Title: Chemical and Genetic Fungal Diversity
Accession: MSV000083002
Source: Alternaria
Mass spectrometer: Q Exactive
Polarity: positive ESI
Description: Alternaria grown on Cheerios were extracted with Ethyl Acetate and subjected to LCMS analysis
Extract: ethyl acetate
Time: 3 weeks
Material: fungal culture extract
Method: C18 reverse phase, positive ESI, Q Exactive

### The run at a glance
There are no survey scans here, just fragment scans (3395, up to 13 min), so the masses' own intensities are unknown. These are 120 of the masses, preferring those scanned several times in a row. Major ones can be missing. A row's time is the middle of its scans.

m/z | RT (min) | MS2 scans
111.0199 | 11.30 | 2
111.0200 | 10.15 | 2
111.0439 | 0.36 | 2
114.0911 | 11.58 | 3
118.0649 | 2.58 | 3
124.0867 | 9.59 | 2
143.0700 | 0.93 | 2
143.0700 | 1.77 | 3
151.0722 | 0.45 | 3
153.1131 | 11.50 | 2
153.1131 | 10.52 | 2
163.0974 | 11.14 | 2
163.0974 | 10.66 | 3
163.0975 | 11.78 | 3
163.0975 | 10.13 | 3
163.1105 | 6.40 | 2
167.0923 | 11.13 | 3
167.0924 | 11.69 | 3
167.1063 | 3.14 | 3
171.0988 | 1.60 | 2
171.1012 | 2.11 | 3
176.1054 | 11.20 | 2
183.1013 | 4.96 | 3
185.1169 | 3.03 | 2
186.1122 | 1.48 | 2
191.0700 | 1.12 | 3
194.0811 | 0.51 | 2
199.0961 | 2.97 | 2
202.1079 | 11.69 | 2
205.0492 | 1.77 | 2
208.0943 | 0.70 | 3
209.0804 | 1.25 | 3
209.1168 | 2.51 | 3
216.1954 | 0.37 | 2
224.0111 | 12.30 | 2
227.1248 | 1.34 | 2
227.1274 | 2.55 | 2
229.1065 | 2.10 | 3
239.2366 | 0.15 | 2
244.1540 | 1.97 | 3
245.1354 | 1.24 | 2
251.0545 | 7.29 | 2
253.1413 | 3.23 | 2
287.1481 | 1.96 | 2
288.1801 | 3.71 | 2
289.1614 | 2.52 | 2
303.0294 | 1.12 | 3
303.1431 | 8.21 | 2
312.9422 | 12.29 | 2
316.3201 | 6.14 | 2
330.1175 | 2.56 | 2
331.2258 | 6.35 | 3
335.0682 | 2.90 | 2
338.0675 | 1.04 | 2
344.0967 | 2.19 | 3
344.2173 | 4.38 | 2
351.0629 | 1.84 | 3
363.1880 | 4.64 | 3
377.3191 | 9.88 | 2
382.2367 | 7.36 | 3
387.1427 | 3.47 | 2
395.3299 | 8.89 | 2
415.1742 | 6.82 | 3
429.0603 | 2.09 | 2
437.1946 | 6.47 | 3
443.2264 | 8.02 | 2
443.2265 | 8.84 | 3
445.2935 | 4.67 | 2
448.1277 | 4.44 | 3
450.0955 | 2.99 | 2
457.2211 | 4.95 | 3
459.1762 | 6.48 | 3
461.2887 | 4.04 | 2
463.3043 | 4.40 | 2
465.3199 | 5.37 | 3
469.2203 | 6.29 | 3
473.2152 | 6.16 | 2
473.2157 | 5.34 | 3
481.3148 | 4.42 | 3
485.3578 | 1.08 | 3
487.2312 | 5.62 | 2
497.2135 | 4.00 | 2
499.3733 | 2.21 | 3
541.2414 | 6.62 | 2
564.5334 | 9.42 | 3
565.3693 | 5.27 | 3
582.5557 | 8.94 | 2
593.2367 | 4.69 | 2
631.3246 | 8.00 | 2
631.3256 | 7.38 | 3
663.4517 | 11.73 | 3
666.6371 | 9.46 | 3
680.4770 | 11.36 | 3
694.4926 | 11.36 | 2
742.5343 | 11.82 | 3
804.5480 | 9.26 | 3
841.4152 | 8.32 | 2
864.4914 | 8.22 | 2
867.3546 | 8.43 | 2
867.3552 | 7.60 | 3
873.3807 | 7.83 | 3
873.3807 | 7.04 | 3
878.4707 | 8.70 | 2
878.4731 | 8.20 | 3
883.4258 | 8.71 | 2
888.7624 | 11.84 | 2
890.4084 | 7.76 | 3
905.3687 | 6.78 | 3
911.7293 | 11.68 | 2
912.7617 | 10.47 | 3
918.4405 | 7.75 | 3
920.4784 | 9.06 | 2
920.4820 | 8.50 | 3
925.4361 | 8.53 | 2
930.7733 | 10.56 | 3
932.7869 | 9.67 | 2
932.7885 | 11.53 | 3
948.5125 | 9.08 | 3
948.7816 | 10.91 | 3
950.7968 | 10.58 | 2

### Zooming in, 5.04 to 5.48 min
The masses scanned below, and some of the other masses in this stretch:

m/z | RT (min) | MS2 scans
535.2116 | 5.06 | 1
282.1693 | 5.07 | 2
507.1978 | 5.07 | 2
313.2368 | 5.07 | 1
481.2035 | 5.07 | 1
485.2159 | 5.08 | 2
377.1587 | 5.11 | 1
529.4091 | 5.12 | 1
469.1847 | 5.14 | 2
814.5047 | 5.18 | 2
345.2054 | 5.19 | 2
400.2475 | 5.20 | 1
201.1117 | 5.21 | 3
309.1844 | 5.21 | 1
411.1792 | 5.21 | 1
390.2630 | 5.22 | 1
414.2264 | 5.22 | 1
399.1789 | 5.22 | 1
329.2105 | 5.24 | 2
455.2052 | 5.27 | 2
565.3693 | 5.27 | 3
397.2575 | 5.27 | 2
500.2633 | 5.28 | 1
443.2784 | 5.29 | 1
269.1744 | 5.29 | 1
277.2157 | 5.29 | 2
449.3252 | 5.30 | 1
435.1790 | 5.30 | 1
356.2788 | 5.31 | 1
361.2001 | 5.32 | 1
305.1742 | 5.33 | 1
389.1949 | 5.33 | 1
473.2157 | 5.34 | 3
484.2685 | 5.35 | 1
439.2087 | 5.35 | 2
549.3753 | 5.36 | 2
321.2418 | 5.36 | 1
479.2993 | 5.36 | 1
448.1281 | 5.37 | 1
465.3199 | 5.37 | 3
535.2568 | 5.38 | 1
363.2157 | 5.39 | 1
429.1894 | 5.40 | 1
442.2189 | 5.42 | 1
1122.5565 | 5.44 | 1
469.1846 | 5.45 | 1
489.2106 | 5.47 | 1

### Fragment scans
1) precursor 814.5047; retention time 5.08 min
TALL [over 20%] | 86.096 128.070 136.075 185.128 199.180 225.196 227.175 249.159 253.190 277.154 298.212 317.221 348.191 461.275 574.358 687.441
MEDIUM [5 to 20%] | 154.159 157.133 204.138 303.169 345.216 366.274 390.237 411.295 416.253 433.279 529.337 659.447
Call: Small ions: 157.133 C8H17N2O+, 154.159 C10H20N+, 136.075 C8H10NO+, 128.070 C6H10NO2+, 86.096 C5H12N+. Commonly read as 136.075 (tyrosine immonium), 86.096 (leucine or isoleucine immonium), though other structures fit.

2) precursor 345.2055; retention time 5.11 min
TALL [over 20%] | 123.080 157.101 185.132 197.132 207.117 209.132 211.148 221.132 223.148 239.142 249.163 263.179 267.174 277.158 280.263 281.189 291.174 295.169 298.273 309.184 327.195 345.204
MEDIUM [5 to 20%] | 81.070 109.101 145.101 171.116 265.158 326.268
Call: The ion is C21H29O4+.
Structure candidates, most likely first: CC12C=CC=CC1=CCC1C2C(O)CC2(C)C1CCC2(O)C(=O)CO as [M+H]+: 10%; Stizophyllin, CC(=O)C1=CCC2C3=CCC4=CC(O)C(O)CC4(C)C3CC(O)C12C as [M+H]+: 6%; CC12CCC(O)CC1=CC=C1C2C(O)CC2(C)C1CCC2(O)C(=O)CO as [M+H-H2O]+: 4%; none of these: 80%
Assigned peaks: 345.204: precursor; 327.195: C21H27O3+; 309.184: C21H25O2+; 295.169: C20H23O2+; 291.174: C21H23O+; 281.189: C20H25O+; 277.158: C20H21O+; 267.174: C19H23O+; 265.158: C19H21O+; 263.179: C20H23+; 249.163: C19H21+; 239.142: C17H19O+; 223.148: C17H19+; 211.148: C16H19+; 209.132: C16H17+; 197.132: C15H17+; 185.132: C14H17+; 171.116: C13H15+; 157.101: C12H13+; 145.101: C11H13+; 123.080: C8H11O+; 109.101: C8H13+; 81.070: C6H9+

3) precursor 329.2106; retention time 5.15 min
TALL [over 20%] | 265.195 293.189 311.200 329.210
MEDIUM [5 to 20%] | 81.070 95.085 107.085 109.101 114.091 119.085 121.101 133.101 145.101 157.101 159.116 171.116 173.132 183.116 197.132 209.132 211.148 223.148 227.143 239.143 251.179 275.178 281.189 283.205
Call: The ion is C21H29O3+.
Assigned peaks: 329.210: precursor; 311.200: C21H27O2+; 293.189: C21H25O+; 283.205: C20H27O+; 281.189: C20H25O+; 265.195: C20H25+; 251.179: C19H23+; 239.143: C17H19O+; 227.143: C16H19O+; 223.148: C17H19+; 211.148: C16H19+; 209.132: C16H17+; 197.132: C15H17+; 183.116: C14H15+; 173.132: C13H17+; 171.116: C13H15+; 159.116: C12H15+; 157.101: C12H13+; 145.101: C11H13+; 133.101: C10H13+; 119.085: C9H11+; 109.101: C8H13+; 107.085: C8H11+; 95.085: C7H11+; 81.070: C6H9+

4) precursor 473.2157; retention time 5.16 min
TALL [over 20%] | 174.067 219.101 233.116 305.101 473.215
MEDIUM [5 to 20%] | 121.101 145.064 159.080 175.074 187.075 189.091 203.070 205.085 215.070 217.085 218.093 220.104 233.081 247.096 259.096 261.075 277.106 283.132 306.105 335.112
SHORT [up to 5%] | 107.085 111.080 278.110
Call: The ion is C26H33O8+.
Assigned peaks: 473.215: precursor; 335.112: C17H19O7+; 305.101: C16H17O6+; 283.132: C18H19O3+; 277.106: C15H17O5+; 261.075: C14H13O5+; 259.096: C15H15O4+; 247.096: C14H15O4+; 233.116: C14H17O3+; 233.081: C13H13O4+; 219.101: C13H15O3+; 218.093: C13H14O3+•; 217.085: C13H13O3+; 215.070: C13H11O3+; 205.085: C12H13O3+; 203.070: C12H11O3+; 189.091: C12H13O2+; 187.075: C12H11O2+; 174.067: C11H10O2+•; 159.080: C11H11O+; 145.064: C10H9O+; 111.080: C7H11O+; 107.085: C8H11+

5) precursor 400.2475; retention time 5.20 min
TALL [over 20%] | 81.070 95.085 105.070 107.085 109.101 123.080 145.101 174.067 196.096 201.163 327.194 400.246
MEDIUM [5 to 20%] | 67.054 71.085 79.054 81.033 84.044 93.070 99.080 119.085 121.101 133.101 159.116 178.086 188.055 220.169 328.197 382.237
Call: Formula C24H33NO4, ion [M+H]+. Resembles Altersetin (C(C=CC)=CC1C=CC2CC(C)CCC2C1(C)C(O)=C1C(=O)C(C(C)O)N=C1O) but not peak for peak; possibly an isomer. The isomer CC=CC=CC1C=CC2CC(C)CCC2C1(C)C(=O)c1c(O)[nH]c(C(C)O)c1O fits about as well. Compound class: Organoheterocyclic compounds > Pyrrolines.
Assigned peaks: 400.246: precursor; 382.237: C24H32NO3+; 201.163: C15H21+; 196.096: C10H14NO3+; 178.086: C10H12NO2+; 159.116: C12H15+; 145.101: C11H13+; 133.101: C10H13+; 119.085: C9H11+; 109.101: C8H13+; 107.085: C8H11+; 105.070: C8H9+; 95.085: C7H11+; 93.070: C7H9+; 84.044: C4H6NO+; 81.070: C6H9+; 79.054: C6H7+

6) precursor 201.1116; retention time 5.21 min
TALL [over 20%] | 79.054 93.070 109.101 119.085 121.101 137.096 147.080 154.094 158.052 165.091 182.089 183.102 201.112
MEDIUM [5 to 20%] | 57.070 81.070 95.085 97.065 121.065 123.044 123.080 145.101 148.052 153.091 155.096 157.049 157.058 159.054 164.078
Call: Likely formula C10H16O4 ([M+H]+, ion C10H17O4+).
Assigned peaks: 201.112: precursor; 183.102: C10H15O3+; 165.091: C10H13O2+; 157.049: C7H9O4+; 153.091: C9H13O2+; 147.080: C10H11O+; 137.096: C9H13O+; 123.080: C8H11O+; 123.044: C7H7O2+; 121.065: C8H9O+; 119.085: C9H11+; 109.101: C8H13+; 97.065: C6H9O+; 95.085: C7H11+; 93.070: C7H9+; 81.070: C6H9+; 79.054: C6H7+; 57.070: C4H9+

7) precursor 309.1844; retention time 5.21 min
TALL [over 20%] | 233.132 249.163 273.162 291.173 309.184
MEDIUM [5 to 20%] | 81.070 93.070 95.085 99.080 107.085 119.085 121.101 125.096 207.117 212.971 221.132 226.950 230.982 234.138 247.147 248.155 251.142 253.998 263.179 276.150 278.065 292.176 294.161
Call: The ion is C21H25O2+.
Assigned peaks: 309.184: precursor; 291.173: C21H23O+; 276.150: C20H20O+•; 273.162: C21H21+; 263.179: C20H23+; 251.142: C18H19O+; 249.163: C19H21+; 248.155: C19H20+•; 247.147: C19H19+; 233.132: C18H17+; 221.132: C17H17+; 207.117: C16H15+; 125.096: C8H13O+; 119.085: C9H11+; 107.085: C8H11+; 99.080: C6H11O+; 95.085: C7H11+; 93.070: C7H9+; 81.070: C6H9+

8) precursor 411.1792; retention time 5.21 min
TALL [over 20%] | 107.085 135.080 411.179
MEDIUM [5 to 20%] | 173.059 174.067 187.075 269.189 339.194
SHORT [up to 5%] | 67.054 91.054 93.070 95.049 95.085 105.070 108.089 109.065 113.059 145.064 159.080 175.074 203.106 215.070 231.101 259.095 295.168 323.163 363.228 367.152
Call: The ion is C24H27O6+.
Assigned peaks: 411.179: precursor; 367.152: C22H23O5+; 339.194: C22H27O3+; 323.163: C21H23O3+; 295.168: C20H23O2+; 259.095: C15H15O4+; 231.101: C14H15O3+; 203.106: C13H15O2+; 187.075: C12H11O2+; 175.074: C11H11O2+; 174.067: C11H10O2+•; 173.059: C11H9O2+; 145.064: C10H9O+; 135.080: C9H11O+; 107.085: C8H11+; 105.070: C8H9+; 95.085: C7H11+; 91.054: C7H7+

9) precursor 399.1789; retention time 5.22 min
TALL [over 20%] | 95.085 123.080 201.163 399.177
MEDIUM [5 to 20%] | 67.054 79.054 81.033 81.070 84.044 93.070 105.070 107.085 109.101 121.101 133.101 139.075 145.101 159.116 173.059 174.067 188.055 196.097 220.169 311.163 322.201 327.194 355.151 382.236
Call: Small ions: 159.116 C12H15+, 145.101 C11H13+, 133.101 C10H13+, 123.080 C8H11O+, 109.101 C8H13+, 107.085 C8H11+, 105.070 C8H9+, 95.085 C7H11+, 93.070 C7H9+, 84.044 C4H6NO+, 81.070 C6H9+, 81.033 C5H5O+, 79.054 C6H7+, 67.054 C5H7+. Commonly read as 84.044 (glutamate or glutamine fragment), though other structures fit.

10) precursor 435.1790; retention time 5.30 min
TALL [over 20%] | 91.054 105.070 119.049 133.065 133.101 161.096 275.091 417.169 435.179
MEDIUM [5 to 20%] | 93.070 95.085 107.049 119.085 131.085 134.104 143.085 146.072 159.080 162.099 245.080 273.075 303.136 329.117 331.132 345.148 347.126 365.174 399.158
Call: Best ion formula, uncertain: C26H27O6+.
Assigned peaks: 435.179: precursor; 417.169: C26H25O5+; 399.158: C26H23O4+; 365.174: C23H25O4+; 347.126: C22H19O4+; 345.148: C23H21O3+; 331.132: C22H19O3+; 329.117: C22H17O3+; 275.091: C15H15O5+; 273.075: C15H13O5+; 245.080: C14H13O4+; 161.096: C11H13O+; 159.080: C11H11O+; 143.085: C11H11+; 133.101: C10H13+; 133.065: C9H9O+; 131.085: C10H11+; 119.085: C9H11+; 119.049: C8H7O+; 107.049: C7H7O+; 105.070: C8H9+; 95.085: C7H11+; 93.070: C7H9+; 91.054: C7H7+

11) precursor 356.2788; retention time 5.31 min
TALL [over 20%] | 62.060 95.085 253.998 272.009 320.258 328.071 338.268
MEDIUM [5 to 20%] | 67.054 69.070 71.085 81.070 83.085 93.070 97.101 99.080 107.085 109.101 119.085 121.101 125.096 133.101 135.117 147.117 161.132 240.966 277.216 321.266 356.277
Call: Likely formula C20H37NO4 ([M+H]+, ion C20H38NO4+). Likely class: Organonitrogen compounds.
Assigned peaks: 356.277: precursor; 338.268: C20H36NO3+; 320.258: C20H34NO2+; 277.216: C18H29O2+; 161.132: C12H17+; 147.117: C11H15+; 135.117: C10H15+; 133.101: C10H13+; 125.096: C8H13O+; 119.085: C9H11+; 109.101: C8H13+; 107.085: C8H11+; 99.080: C6H11O+; 97.101: C7H13+; 95.085: C7H11+; 93.070: C7H9+; 83.085: C6H11+; 81.070: C6H9+; 71.085: C5H11+; 69.070: C5H9+; 67.054: C5H7+; 62.060: C2H8NO+

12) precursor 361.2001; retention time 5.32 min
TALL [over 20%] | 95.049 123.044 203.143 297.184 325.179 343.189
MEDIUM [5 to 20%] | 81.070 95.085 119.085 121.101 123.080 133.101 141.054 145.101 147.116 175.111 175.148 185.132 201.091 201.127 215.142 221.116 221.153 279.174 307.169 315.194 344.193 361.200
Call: The ion is C21H29O5+. Likely class: Prenol lipids.
Assigned peaks: 361.200: precursor; 343.189: C21H27O4+; 325.179: C21H25O3+; 315.194: C20H27O3+; 307.169: C21H23O2+; 297.184: C20H25O2+; 279.174: C20H23O+; 221.153: C14H21O2+; 221.116: C13H17O3+; 215.142: C15H19O+; 203.143: C14H19O+; 201.127: C14H17O+; 201.091: C13H13O2+; 185.132: C14H17+; 175.148: C13H19+; 175.111: C12H15O+; 147.116: C11H15+; 145.101: C11H13+; 141.054: C7H9O3+; 133.101: C10H13+; 123.080: C8H11O+; 123.044: C7H7O2+; 119.085: C9H11+; 95.085: C7H11+; 95.049: C6H7O+; 81.070: C6H9+

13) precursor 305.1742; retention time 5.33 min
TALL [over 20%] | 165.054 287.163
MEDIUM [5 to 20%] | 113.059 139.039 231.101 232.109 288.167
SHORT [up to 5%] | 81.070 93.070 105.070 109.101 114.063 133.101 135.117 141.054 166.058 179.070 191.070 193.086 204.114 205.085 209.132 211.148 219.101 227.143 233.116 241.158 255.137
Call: The ion is C18H25O4+.
Assigned peaks: 287.163: C18H23O3+; 231.101: C14H15O3+; 205.085: C12H13O3+; 165.054: C9H9O3+; 139.039: C7H7O3+; 133.101: C10H13+; 113.059: C6H9O2+

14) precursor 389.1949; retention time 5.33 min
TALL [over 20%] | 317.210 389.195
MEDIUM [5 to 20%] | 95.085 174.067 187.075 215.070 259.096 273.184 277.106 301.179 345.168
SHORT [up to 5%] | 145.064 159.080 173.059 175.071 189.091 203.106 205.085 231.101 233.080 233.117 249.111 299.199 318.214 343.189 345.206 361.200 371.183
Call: The ion is C22H29O6+.
Assigned peaks: 389.195: precursor; 361.200: C21H29O5+; 345.206: C21H29O4+; 345.168: C20H25O5+; 343.189: C21H27O4+; 317.210: C20H29O3+; 301.179: C19H25O3+; 299.199: C20H27O2+; 277.106: C15H17O5+; 273.184: C18H25O2+; 259.096: C15H15O4+; 249.111: C14H17O4+; 233.117: C14H17O3+; 233.080: C13H13O4+; 231.101: C14H15O3+; 215.070: C13H11O3+; 205.085: C12H13O3+; 203.106: C13H15O2+; 189.091: C12H13O2+; 187.075: C12H11O2+; 174.067: C11H10O2+•; 173.059: C11H9O2+; 159.080: C11H11O+; 145.064: C10H9O+; 95.085: C7H11+

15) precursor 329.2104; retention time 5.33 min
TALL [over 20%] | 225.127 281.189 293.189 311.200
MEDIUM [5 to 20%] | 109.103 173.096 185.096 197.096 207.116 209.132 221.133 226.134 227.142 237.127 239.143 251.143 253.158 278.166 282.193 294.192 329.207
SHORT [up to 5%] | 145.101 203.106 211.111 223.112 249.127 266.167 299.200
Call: The ion is C21H29O3+.
Assigned peaks: 329.207: precursor; 311.200: C21H27O2+; 293.189: C21H25O+; 281.189: C20H25O+; 253.158: C18H21O+; 251.143: C18H19O+; 249.127: C18H17O+; 239.143: C17H19O+; 227.142: C16H19O+; 226.134: C16H18O+•; 225.127: C16H17O+; 209.132: C16H17+; 197.096: C14H13O+; 185.096: C13H13O+; 173.096: C12H13O+

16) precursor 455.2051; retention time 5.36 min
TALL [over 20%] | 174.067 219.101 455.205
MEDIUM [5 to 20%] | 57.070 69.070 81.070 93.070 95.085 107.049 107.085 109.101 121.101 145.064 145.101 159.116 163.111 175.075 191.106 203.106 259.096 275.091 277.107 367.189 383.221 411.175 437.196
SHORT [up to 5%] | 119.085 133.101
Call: Best ion formula, uncertain: C26H31O7+.
Assigned peaks: 455.205: precursor; 437.196: C26H29O6+; 383.221: C24H31O4+; 367.189: C23H27O4+; 277.107: C15H17O5+; 275.091: C15H15O5+; 259.096: C15H15O4+; 219.101: C13H15O3+; 203.106: C13H15O2+; 191.106: C12H15O2+; 175.075: C11H11O2+; 174.067: C11H10O2+•; 163.111: C11H15O+; 159.116: C12H15+; 145.101: C11H13+; 145.064: C10H9O+; 133.101: C10H13+; 119.085: C9H11+; 109.101: C8H13+; 107.085: C8H11+; 107.049: C7H7O+; 95.085: C7H11+; 93.070: C7H9+; 81.070: C6H9+; 69.070: C5H9+; 57.070: C4H9+

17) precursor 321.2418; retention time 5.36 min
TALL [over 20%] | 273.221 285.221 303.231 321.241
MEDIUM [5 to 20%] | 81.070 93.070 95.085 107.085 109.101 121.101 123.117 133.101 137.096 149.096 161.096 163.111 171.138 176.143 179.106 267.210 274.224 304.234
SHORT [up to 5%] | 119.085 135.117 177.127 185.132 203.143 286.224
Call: The ion is C20H33O3+.
Assigned peaks: 321.241: precursor; 303.231: C20H31O2+; 285.221: C20H29O+; 273.221: C19H29O+; 267.210: C20H27+; 203.143: C14H19O+; 179.106: C11H15O2+; 177.127: C12H17O+; 171.138: C10H19O2+; 163.111: C11H15O+; 161.096: C11H13O+; 149.096: C10H13O+; 137.096: C9H13O+; 135.117: C10H15+; 133.101: C10H13+; 123.117: C9H15+; 119.085: C9H11+; 109.101: C8H13+; 107.085: C8H11+; 95.085: C7H11+; 93.070: C7H9+; 81.070: C6H9+

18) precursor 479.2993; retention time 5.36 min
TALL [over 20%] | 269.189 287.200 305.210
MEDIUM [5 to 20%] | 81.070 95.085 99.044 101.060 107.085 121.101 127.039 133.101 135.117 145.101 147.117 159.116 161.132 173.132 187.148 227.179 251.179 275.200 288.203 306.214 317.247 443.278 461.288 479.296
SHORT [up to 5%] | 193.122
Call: The ion is C27H43O7+. Likely class: Steroids and steroid derivatives.
Assigned peaks: 479.296: precursor; 461.288: C27H41O6+; 443.278: C27H39O5+; 317.247: C21H33O2+; 305.210: C19H29O3+; 287.200: C19H27O2+; 275.200: C18H27O2+; 269.189: C19H25O+; 251.179: C19H23+; 227.179: C17H23+; 193.122: C12H17O2+; 187.148: C14H19+; 173.132: C13H17+; 161.132: C12H17+; 159.116: C12H15+; 147.117: C11H15+; 145.101: C11H13+; 135.117: C10H15+; 133.101: C10H13+; 127.039: C6H7O3+; 107.085: C8H11+; 101.060: C5H9O2+; 99.044: C5H7O2+; 95.085: C7H11+; 81.070: C6H9+

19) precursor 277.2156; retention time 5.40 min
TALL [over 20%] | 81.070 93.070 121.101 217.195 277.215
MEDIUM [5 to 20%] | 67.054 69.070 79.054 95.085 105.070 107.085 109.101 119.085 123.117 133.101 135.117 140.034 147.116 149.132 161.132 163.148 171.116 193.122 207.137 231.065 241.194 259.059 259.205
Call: The ion is best explained as C18H29O2+.
Assigned peaks: 277.215: precursor; 259.205: C18H27O+; 241.194: C18H25+; 217.195: C16H25+; 207.137: C13H19O2+; 193.122: C12H17O2+; 163.148: C12H19+; 161.132: C12H17+; 149.132: C11H17+; 147.116: C11H15+; 135.117: C10H15+; 133.101: C10H13+; 123.117: C9H15+; 119.085: C9H11+; 109.101: C8H13+; 107.085: C8H11+; 105.070: C8H9+; 95.085: C7H11+; 93.070: C7H9+; 81.070: C6H9+; 79.054: C6H7+; 69.070: C5H9+; 67.054: C5H7+

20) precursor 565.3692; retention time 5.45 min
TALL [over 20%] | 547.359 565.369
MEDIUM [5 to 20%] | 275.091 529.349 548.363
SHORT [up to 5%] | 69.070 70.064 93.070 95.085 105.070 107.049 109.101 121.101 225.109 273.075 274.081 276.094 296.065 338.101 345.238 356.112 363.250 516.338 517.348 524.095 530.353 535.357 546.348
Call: Likely formula C30H54O8 ([M+Na]+, ion C30H54NaO8+).
Assigned peaks: 565.369: precursor; 547.359: C30H52NaO7+; 517.348: C29H50NaO6+; 345.238: C20H34NaO3+; 225.109: C10H18NaO4+

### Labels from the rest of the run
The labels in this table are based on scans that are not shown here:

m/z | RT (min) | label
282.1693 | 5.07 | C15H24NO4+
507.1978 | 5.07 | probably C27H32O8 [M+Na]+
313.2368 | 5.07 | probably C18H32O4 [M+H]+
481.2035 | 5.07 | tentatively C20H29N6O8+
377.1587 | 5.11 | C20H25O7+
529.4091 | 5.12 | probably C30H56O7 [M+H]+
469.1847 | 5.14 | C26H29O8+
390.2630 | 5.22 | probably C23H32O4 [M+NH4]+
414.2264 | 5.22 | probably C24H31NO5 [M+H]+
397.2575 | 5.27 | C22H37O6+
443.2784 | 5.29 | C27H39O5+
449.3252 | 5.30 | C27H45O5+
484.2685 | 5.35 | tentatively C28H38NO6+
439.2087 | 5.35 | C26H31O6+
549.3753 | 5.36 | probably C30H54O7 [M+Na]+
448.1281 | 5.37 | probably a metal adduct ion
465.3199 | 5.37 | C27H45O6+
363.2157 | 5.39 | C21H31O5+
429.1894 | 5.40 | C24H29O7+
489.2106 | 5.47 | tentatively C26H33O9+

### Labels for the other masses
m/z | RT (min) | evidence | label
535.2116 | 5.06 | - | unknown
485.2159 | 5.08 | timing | probably [M+H]+ of the molecule that gives 507.1978 (C27H32O8)
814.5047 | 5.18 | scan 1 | unknown
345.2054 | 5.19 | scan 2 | C21H29O4+
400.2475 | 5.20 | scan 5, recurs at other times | tentatively Altersetin or an isomer, C24H33NO4 [M+H]+ (perhaps background, or a peak's tail)
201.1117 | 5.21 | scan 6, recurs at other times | probably C10H16O4 [M+H]+ (perhaps background, or a peak's tail)
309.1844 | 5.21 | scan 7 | C21H25O2+
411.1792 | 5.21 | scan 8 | C24H27O6+
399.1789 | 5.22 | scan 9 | unknown
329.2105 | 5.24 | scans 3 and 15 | C21H29O3+
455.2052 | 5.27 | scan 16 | tentatively C26H31O7+
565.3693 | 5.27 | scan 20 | probably C30H54O8 [M+Na]+
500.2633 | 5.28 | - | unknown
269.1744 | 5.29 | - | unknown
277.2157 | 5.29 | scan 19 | C18H29O2+
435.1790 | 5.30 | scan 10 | tentatively C26H27O6+
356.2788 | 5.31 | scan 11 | probably C20H37NO4 [M+H]+
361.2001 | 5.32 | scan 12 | C21H29O5+
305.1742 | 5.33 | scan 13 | C18H25O4+
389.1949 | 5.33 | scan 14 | C22H29O6+
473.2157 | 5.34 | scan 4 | C26H33O8+
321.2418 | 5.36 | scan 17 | C20H33O3+
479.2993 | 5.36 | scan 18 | C27H43O7+
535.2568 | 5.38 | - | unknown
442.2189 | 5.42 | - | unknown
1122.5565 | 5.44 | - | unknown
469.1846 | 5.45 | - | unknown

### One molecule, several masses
- At 5.07 min, 2 masses probably come from one molecule, C27H32O8: 507.1978 [M+Na]+ and 485.2159 [M+H]+.